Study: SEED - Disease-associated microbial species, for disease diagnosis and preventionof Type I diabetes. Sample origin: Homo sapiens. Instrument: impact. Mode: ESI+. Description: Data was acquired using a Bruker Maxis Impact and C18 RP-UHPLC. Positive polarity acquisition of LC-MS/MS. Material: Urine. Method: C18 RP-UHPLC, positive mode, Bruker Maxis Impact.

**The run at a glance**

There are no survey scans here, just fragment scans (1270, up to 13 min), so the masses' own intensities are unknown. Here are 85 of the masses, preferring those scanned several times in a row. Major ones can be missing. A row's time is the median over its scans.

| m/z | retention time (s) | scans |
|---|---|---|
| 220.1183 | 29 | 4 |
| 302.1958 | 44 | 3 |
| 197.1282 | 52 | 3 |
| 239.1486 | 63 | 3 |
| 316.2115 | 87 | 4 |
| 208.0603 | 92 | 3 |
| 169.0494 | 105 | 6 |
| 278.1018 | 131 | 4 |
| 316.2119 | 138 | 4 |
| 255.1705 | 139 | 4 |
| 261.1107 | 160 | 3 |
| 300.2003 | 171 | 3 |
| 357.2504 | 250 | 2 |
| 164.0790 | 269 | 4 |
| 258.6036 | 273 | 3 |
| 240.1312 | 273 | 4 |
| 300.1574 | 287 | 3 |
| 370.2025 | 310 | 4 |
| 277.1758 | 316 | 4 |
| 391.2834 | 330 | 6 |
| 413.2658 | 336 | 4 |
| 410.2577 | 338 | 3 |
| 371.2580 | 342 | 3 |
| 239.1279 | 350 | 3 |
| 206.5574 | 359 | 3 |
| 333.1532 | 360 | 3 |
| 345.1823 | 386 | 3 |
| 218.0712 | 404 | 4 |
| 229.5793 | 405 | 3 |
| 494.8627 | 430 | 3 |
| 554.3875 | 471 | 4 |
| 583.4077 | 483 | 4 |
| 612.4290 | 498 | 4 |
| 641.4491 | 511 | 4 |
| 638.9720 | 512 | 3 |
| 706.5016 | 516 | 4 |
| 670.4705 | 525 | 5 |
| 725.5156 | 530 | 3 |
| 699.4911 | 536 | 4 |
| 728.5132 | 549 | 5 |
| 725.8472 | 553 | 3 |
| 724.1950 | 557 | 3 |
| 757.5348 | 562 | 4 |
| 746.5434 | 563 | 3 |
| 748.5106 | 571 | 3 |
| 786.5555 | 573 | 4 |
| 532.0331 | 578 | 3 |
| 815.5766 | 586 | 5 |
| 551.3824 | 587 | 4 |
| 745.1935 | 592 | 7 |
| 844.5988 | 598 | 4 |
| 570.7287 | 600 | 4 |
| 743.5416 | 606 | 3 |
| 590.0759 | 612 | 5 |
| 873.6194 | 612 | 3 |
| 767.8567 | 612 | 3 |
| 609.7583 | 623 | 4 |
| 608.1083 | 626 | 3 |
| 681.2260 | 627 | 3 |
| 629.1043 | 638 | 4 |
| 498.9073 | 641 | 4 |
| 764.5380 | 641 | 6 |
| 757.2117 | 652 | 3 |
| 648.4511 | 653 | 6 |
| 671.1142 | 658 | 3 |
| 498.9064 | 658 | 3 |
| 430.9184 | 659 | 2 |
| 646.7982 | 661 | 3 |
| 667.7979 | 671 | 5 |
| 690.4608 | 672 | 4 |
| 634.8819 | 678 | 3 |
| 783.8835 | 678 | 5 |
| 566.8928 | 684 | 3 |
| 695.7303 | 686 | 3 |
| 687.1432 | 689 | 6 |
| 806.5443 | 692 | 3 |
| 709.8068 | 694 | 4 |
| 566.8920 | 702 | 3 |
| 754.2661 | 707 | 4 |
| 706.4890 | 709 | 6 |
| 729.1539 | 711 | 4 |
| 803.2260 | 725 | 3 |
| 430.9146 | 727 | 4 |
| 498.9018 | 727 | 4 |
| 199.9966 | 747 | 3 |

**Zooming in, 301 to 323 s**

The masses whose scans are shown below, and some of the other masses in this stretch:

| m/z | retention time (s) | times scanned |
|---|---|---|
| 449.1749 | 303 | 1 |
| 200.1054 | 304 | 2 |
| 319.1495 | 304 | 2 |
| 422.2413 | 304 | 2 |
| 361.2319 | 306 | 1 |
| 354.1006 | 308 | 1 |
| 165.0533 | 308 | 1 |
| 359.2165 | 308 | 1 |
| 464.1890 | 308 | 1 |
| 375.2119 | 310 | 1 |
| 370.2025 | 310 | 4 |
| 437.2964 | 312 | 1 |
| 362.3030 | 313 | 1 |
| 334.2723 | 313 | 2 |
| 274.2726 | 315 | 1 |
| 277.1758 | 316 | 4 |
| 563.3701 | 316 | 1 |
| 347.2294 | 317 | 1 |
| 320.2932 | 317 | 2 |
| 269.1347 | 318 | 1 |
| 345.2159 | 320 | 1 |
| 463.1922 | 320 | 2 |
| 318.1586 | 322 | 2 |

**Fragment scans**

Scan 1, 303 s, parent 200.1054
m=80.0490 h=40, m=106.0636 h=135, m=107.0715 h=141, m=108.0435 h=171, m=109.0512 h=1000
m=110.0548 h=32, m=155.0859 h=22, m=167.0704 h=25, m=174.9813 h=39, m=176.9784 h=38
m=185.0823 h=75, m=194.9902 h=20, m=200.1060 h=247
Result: Tentatively 3-(4-methylanilino)phenol, Cc1ccc(Nc2cccc(O)c2)cc1 or a related isomer (C13H13NO, [M+H]+).
Assigned peaks:
  200.1060 = C13H14NO+ (precursor)
  108.0435 = C6H6NO+ (loss of C7H8)
  106.0636 = C7H8N+ (loss of C6H6O)
  80.0490 = C5H6N+

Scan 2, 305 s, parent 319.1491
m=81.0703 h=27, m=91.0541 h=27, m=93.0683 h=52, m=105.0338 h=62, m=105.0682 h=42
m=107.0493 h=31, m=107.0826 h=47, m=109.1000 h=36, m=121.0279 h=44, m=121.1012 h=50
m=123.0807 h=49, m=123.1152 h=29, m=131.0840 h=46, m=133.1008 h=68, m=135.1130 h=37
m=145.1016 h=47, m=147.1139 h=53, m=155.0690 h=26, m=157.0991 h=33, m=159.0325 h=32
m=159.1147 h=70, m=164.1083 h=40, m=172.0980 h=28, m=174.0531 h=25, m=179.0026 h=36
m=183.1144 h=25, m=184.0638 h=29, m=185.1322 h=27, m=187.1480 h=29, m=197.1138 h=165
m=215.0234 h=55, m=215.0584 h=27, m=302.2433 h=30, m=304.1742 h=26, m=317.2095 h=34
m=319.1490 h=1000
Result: Low-mass fragments fit 81.0703 C6H9+. Ranked ion formulas (unconfirmed): C13H23N2O7+ 0.22. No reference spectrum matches.

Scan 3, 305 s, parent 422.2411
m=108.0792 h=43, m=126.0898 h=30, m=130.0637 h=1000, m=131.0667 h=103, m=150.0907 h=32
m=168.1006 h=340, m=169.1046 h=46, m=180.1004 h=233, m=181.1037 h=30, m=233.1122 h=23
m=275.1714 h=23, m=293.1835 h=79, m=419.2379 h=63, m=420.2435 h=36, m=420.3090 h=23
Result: C25H32N3O3+; most likely C25H31N3O3 as [M+H]+. No structure assigned.
Assigned peaks:
  293.1835 = C16H25N2O3+
  180.1004 = C10H14NO2+
  168.1006 = C9H14NO2+
  130.0637 = C9H8N+
  108.0792 = C7H10N+

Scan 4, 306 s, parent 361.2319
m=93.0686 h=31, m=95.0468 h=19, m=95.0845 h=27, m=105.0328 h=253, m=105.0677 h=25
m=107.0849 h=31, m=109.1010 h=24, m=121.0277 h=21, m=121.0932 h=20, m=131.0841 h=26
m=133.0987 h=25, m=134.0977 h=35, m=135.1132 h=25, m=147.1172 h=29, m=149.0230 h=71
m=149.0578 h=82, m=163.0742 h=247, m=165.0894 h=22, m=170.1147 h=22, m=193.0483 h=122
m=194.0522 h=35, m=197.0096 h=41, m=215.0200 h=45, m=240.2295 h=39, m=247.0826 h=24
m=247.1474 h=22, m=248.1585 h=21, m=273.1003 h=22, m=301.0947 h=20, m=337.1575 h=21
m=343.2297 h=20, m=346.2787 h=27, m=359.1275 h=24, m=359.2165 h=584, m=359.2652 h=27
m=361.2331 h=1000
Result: Ranked ion formulas (unconfirmed): C17H33N2O6+ 0.18. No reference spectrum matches.

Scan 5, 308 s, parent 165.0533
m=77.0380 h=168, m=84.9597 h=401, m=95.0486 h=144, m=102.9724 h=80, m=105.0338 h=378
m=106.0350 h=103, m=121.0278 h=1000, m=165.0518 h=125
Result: Composition C9H9O3+; not identified further.
Assigned peaks:
  121.0278 = C7H5O2+ (loss of C2H4O)
  105.0338 = C7H5O+ (loss of C2H4O2)
  95.0486 = C6H7O+ (loss of C3H2O2)
  77.0380 = C6H5+ (loss of C3H4O3)

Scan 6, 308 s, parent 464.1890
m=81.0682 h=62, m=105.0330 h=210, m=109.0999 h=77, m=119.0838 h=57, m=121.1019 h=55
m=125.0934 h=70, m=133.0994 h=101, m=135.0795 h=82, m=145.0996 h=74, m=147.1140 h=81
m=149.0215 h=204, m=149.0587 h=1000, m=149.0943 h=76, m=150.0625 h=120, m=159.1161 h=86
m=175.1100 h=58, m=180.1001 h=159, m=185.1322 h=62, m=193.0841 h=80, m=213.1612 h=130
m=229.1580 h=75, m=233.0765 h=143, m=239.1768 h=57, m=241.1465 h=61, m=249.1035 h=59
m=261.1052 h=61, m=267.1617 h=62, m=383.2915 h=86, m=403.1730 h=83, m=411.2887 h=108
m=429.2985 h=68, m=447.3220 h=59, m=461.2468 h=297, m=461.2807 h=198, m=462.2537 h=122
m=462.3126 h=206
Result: C23H30NO9+; most likely C23H26O9 as [M+NH4]+. No structure assigned. A better scan would help confirm this.
Structure candidates for C23H26O9 [M+NH4]+, most likely first:
  O=C(OCCOCCOC(=O)c1ccccc1C(=O)OCCOCCO)c1ccccc1 (in silico) 16%
  something else 84%
Assigned peaks:
  403.1730 = C22H27O7+ (loss of CH3NO2)
  239.1768 = C18H23+
  229.1580 = C16H21O+
  213.1612 = C16H21+
  193.0841 = C11H13O3+
  185.1322 = C14H17+
  180.1001 = C10H14NO2+
  175.1100 = C12H15O+
  159.1161 = C12H15+
  149.0943 = C10H13O+
  149.0587 = C9H9O2+
  149.0215 = C8H5O3+
  145.0996 = C11H13+
  135.0795 = C9H11O+
  133.0994 = C10H13+
  121.1019 = C9H13+
  119.0838 = C9H11+
  109.0999 = C8H13+
  105.0330 = C7H5O+
  81.0682 = C6H9+

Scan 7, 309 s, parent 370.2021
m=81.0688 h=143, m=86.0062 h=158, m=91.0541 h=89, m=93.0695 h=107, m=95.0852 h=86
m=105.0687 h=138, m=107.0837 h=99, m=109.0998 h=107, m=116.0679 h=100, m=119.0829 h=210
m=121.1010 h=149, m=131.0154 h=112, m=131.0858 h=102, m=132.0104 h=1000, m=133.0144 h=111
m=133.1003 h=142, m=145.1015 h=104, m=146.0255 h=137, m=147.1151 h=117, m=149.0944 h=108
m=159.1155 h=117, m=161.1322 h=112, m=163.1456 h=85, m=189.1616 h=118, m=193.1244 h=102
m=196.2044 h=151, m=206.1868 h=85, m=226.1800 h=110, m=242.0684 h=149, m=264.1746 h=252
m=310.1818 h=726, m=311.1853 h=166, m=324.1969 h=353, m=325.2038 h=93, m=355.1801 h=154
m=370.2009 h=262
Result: Ion formula probably C19H32NO4S+.
Assigned peaks:
  370.2009 = C19H32NO4S+ (precursor)
  324.1969 = C18H30NO2S+ (loss of CH2O2)
  310.1818 = C17H28NO2S+ (loss of C2H4O2)
  226.1800 = C13H24NO2+
  196.2044 = C13H26N+
  193.1244 = C9H21O2S+
  189.1616 = C14H21+
  161.1322 = C12H17+
  159.1155 = C12H15+
  149.0944 = C10H13O+
  147.1151 = C11H15+
  146.0255 = C5H8NO2S+
  145.1015 = C11H13+
  133.1003 = C10H13+
  132.0104 = C4H6NO2S+
  131.0858 = C10H11+
  131.0154 = C5H7O2S+
  121.1010 = C9H13+
  109.0998 = C8H13+
  107.0837 = C8H11+
  105.0687 = C8H9+
  95.0852 = C7H11+
  93.0695 = C7H9+
  91.0541 = C7H7+
  86.0062 = C3H4NS+
  81.0688 = C6H9+

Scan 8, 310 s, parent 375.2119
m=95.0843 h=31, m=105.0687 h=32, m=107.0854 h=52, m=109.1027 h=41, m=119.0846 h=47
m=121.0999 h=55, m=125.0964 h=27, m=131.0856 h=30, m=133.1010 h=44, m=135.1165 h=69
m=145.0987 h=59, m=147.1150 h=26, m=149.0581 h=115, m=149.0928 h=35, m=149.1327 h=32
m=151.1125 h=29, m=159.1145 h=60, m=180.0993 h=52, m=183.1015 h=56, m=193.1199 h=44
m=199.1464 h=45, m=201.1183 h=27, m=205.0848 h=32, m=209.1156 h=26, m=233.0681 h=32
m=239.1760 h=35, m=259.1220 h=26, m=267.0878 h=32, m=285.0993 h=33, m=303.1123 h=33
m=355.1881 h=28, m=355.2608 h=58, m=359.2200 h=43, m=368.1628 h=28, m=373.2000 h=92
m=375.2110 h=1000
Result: Low-mass fragments fit 149.1327 C11H17+, 109.1027 C8H13+. No confident formula. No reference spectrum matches.

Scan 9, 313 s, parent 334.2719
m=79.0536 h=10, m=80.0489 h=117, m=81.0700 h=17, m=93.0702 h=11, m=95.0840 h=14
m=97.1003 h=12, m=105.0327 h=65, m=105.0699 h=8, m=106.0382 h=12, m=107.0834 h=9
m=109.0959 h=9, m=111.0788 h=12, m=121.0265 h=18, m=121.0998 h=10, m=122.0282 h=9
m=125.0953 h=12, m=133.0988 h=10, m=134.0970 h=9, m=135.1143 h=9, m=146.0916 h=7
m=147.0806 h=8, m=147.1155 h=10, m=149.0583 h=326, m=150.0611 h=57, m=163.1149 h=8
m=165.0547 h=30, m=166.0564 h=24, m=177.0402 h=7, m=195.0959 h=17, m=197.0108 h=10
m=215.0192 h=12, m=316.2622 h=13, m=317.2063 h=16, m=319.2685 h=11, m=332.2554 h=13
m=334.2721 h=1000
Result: Ion formula probably C21H36NO2+. A better scan would help confirm this.
Assigned peaks:
  334.2721 = C21H36NO2+ (precursor)
  149.0583 = C9H9O2+
  121.0265 = C7H5O2+
  105.0327 = C7H5O+
  95.0840 = C7H11+
  81.0700 = C6H9+
  80.0489 = C5H6N+

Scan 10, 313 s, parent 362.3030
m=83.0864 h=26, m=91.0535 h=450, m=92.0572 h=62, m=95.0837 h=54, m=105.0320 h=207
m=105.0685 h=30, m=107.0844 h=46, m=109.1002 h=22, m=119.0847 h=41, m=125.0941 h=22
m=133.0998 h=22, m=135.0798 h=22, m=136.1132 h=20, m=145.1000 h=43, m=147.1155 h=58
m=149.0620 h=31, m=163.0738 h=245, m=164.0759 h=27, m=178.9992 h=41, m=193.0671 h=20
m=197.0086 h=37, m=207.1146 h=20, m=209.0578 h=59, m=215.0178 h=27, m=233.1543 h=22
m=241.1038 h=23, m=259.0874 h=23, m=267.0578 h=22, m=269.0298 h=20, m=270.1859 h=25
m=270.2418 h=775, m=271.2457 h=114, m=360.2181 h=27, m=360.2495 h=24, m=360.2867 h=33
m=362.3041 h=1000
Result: Tentatively C[N+](C)(CCCCCCCCCCCCCC(=O)O)Cc1ccccc1 or a related isomer (C23H40NO2, [M]+).
Assigned peaks:
  362.3041 = C23H40NO2+ (precursor)
  270.2418 = C16H32NO2+ (loss of C7H8)
  163.0738 = C10H11O2+
  147.1155 = C11H15+
  145.1000 = C11H13+
  119.0847 = C9H11+
  107.0844 = C8H11+
  105.0320 = C7H5O+
  95.0837 = C7H11+
  91.0535 = C7H7+

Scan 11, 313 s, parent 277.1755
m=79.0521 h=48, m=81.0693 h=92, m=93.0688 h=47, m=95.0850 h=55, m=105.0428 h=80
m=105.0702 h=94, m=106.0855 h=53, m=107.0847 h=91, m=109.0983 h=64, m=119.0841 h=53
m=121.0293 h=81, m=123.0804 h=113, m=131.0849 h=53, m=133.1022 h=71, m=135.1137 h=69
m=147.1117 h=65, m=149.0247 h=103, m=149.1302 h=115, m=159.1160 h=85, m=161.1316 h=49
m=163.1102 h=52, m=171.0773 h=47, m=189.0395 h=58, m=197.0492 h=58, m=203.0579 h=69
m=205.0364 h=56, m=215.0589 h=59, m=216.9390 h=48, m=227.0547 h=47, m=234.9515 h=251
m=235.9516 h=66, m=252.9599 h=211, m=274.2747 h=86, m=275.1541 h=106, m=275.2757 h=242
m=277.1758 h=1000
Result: Ion formula probably C15H26NaO3+. A better scan would help confirm this.

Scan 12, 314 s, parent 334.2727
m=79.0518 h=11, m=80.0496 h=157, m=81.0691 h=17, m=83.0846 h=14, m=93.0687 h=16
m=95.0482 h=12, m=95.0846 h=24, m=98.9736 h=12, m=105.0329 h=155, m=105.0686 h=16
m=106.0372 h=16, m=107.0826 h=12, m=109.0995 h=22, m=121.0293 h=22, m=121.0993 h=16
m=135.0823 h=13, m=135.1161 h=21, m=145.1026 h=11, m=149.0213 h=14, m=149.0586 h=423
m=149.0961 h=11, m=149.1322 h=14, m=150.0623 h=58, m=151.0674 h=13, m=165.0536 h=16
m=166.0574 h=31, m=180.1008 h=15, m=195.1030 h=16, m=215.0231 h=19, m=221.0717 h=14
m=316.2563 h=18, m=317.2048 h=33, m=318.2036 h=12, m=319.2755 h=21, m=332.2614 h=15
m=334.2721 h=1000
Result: Composition C21H36NO2+; not identified further.
Structure candidates for C21H36NO2 [M]+, most likely first:
  16-pyridin-1-ium-1-ylhexadecanoic acid, O=C(O)CCCCCCCCCCCCCCC[n+]1ccccc1 24%
  something else 76%
Assigned peaks:
  334.2721 = C21H36NO2+ (precursor)
  149.0586 = C9H9O2+
  135.1161 = C10H15+
  121.0293 = C7H5O2+
  109.0995 = C8H13+
  105.0329 = C7H5O+
  95.0846 = C7H11+
  80.0496 = C5H6N+

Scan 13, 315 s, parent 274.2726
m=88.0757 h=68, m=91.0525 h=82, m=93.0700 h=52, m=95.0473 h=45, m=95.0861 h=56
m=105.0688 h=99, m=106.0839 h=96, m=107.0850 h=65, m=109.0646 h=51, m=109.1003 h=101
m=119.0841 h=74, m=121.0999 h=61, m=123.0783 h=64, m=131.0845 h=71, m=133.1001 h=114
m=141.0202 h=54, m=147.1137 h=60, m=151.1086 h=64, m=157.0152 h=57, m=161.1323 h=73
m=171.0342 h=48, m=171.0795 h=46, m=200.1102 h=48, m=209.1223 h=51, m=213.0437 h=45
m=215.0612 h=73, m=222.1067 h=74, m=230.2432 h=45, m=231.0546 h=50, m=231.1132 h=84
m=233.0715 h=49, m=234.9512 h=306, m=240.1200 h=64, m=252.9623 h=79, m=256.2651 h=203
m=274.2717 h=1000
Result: Ion formula probably C16H36NO2+. A better scan would help confirm this.

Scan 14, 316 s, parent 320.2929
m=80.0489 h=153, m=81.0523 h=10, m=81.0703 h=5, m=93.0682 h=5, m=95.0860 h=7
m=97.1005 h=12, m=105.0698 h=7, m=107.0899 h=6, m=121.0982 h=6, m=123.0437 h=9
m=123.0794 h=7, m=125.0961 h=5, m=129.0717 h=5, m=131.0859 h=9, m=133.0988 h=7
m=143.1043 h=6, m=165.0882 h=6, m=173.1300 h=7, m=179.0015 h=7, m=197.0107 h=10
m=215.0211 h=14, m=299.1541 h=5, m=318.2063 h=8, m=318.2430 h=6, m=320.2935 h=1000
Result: C21H38NO+; most likely C21H38NO as [M]+. No structure assigned. Class: Pyridines and derivatives. A better scan would help confirm this.
Structure candidates for C21H38NO [M]+, most likely first:
  16-pyridin-1-ium-1-ylhexadecan-1-ol, OCCCCCCCCCCCCCCCC[n+]1ccccc1 15%
  something else 85%
Assigned peaks:
  320.2935 = C21H38NO+ (precursor)
  173.1300 = C13H17+
  131.0859 = C10H11+
  123.0794 = C8H11O+
  105.0698 = C8H9+
  97.1005 = C7H13+
  95.0860 = C7H11+
  80.0489 = C5H6N+

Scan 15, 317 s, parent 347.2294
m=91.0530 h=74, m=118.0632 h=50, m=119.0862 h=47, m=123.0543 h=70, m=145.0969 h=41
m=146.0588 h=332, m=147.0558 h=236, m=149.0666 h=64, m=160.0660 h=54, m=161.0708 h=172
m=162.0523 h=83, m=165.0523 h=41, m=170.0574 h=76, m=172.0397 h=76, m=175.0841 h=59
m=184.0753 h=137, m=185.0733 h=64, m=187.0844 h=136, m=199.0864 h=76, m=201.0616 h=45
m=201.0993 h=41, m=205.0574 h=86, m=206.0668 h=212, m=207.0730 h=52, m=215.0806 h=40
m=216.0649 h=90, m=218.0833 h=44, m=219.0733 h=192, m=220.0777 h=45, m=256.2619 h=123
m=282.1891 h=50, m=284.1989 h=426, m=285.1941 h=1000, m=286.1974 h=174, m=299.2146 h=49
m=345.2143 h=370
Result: C20H31N2O3+; most likely C20H30N2O3 as [M+H]+. No structure assigned. A better scan would help confirm this.
Assigned peaks:
  285.1941 = C18H25N2O+ (loss of C2H6O2)
  284.1989 = C19H26NO+ (loss of CH5NO2)
  219.0733 = C11H11N2O3+
  201.0993 = C12H13N2O+
  187.0844 = C11H11N2O+
  184.0753 = C12H10NO+
  175.0841 = C10H11N2O+
  172.0397 = C10H6NO2+
  165.0523 = C9H9O3+
  161.0708 = C9H9N2O+
  147.0558 = C8H7N2O+
  146.0588 = C9H8NO+
  145.0969 = C6H13N2O2+
  123.0543 = C6H7N2O+
  119.0862 = C9H11+
  118.0632 = C8H8N+
  91.0530 = C7H7+

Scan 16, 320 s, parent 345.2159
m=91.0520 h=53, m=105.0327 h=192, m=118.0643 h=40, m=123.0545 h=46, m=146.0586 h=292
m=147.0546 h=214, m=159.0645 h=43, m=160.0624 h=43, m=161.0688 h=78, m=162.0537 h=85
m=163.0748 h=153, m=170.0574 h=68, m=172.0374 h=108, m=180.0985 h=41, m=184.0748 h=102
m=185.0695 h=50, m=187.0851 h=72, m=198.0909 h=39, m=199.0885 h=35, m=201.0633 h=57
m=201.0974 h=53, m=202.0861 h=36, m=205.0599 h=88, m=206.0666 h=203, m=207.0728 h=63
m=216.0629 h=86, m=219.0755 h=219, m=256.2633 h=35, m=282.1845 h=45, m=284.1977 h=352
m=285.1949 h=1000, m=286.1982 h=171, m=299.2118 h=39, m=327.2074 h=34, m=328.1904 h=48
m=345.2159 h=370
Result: C20H29N2O3+; most likely C20H28N2O3 as [M+H]+. No structure assigned.
Assigned peaks:
  345.2159 = C20H29N2O3+ (precursor)
  328.1904 = C20H26NO3+ (loss of NH3)
  285.1949 = C18H25N2O+ (loss of C2H4O2)
  284.1977 = C19H26NO+ (loss of CH3NO2)
  282.1845 = C19H24NO+ (loss of CH5NO2)
  219.0755 = C11H11N2O3+
  216.0629 = C12H10NO3+
  205.0599 = C10H9N2O3+
  201.0633 = C11H9N2O2+
  187.0851 = C11H11N2O+
  185.0695 = C11H9N2O+
  184.0748 = C12H10NO+
  172.0374 = C10H6NO2+
  163.0748 = C10H11O2+
  162.0537 = C9H8NO2+
  161.0688 = C9H9N2O+
  147.0546 = C8H7N2O+
  146.0586 = C9H8NO+
  123.0545 = C6H7N2O+
  105.0327 = C7H5O+

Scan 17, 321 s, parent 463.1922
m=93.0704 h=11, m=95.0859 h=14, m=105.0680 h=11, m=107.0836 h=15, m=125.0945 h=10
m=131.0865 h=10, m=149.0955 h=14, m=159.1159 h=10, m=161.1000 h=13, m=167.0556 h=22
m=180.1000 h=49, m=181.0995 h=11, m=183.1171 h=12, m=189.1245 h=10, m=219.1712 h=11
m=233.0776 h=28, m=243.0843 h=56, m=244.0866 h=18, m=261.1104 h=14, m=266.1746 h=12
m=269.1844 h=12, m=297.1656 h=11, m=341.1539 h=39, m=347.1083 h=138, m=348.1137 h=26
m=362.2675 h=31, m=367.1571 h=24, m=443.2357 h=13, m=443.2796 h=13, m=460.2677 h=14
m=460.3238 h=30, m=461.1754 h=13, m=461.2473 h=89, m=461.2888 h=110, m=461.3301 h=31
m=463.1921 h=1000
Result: Ion formula probably C22H32NaO9+. A better scan would help confirm this.
Assigned peaks:
  463.1921 = C22H32NaO9+ (precursor)
  367.1571 = C22H23O5+
  347.1083 = C16H20NaO7+
  341.1539 = C15H26NaO7+
  269.1844 = C17H26NaO+
  189.1245 = C11H18NaO+
  183.1171 = C14H15+
  167.0556 = C5H11O6+
  149.0955 = C10H13O+
  131.0865 = C10H11+
  95.0859 = C7H11+
  93.0704 = C7H9+

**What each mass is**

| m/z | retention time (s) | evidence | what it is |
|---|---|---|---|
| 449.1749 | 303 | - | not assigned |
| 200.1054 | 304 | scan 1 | tentatively 3-(4-methylanilino)phenol or an isomer, C13H13NO [M+H]+ |
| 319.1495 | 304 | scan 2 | not assigned |
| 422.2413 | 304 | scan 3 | probably C25H31N3O3 [M+H]+ |
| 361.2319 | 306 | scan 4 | not assigned |
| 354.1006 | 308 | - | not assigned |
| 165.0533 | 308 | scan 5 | C9H9O3+ |
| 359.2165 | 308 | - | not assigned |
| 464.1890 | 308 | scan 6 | probably C23H26O9 [M+NH4]+ |
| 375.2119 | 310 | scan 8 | not assigned |
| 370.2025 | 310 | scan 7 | tentatively C19H32NO4S+ |
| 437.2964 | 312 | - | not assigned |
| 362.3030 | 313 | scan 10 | tentatively C[N+](C)(CCCCCCCCCCCCCC(=O)O)Cc1ccccc1 or an isomer, C23H40NO2 [M]+ |
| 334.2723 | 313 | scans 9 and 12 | tentatively C21H36NO2+ |
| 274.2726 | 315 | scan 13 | tentatively C16H36NO2+ |
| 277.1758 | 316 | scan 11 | tentatively C15H26NaO3+ |
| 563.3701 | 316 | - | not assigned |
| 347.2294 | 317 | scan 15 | probably C20H30N2O3 [M+H]+ |
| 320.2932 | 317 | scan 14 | probably C21H38NO [M]+ |
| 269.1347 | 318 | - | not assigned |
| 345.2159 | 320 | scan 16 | probably C20H28N2O3 [M+H]+ |
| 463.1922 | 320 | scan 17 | tentatively C22H32NaO9+ |
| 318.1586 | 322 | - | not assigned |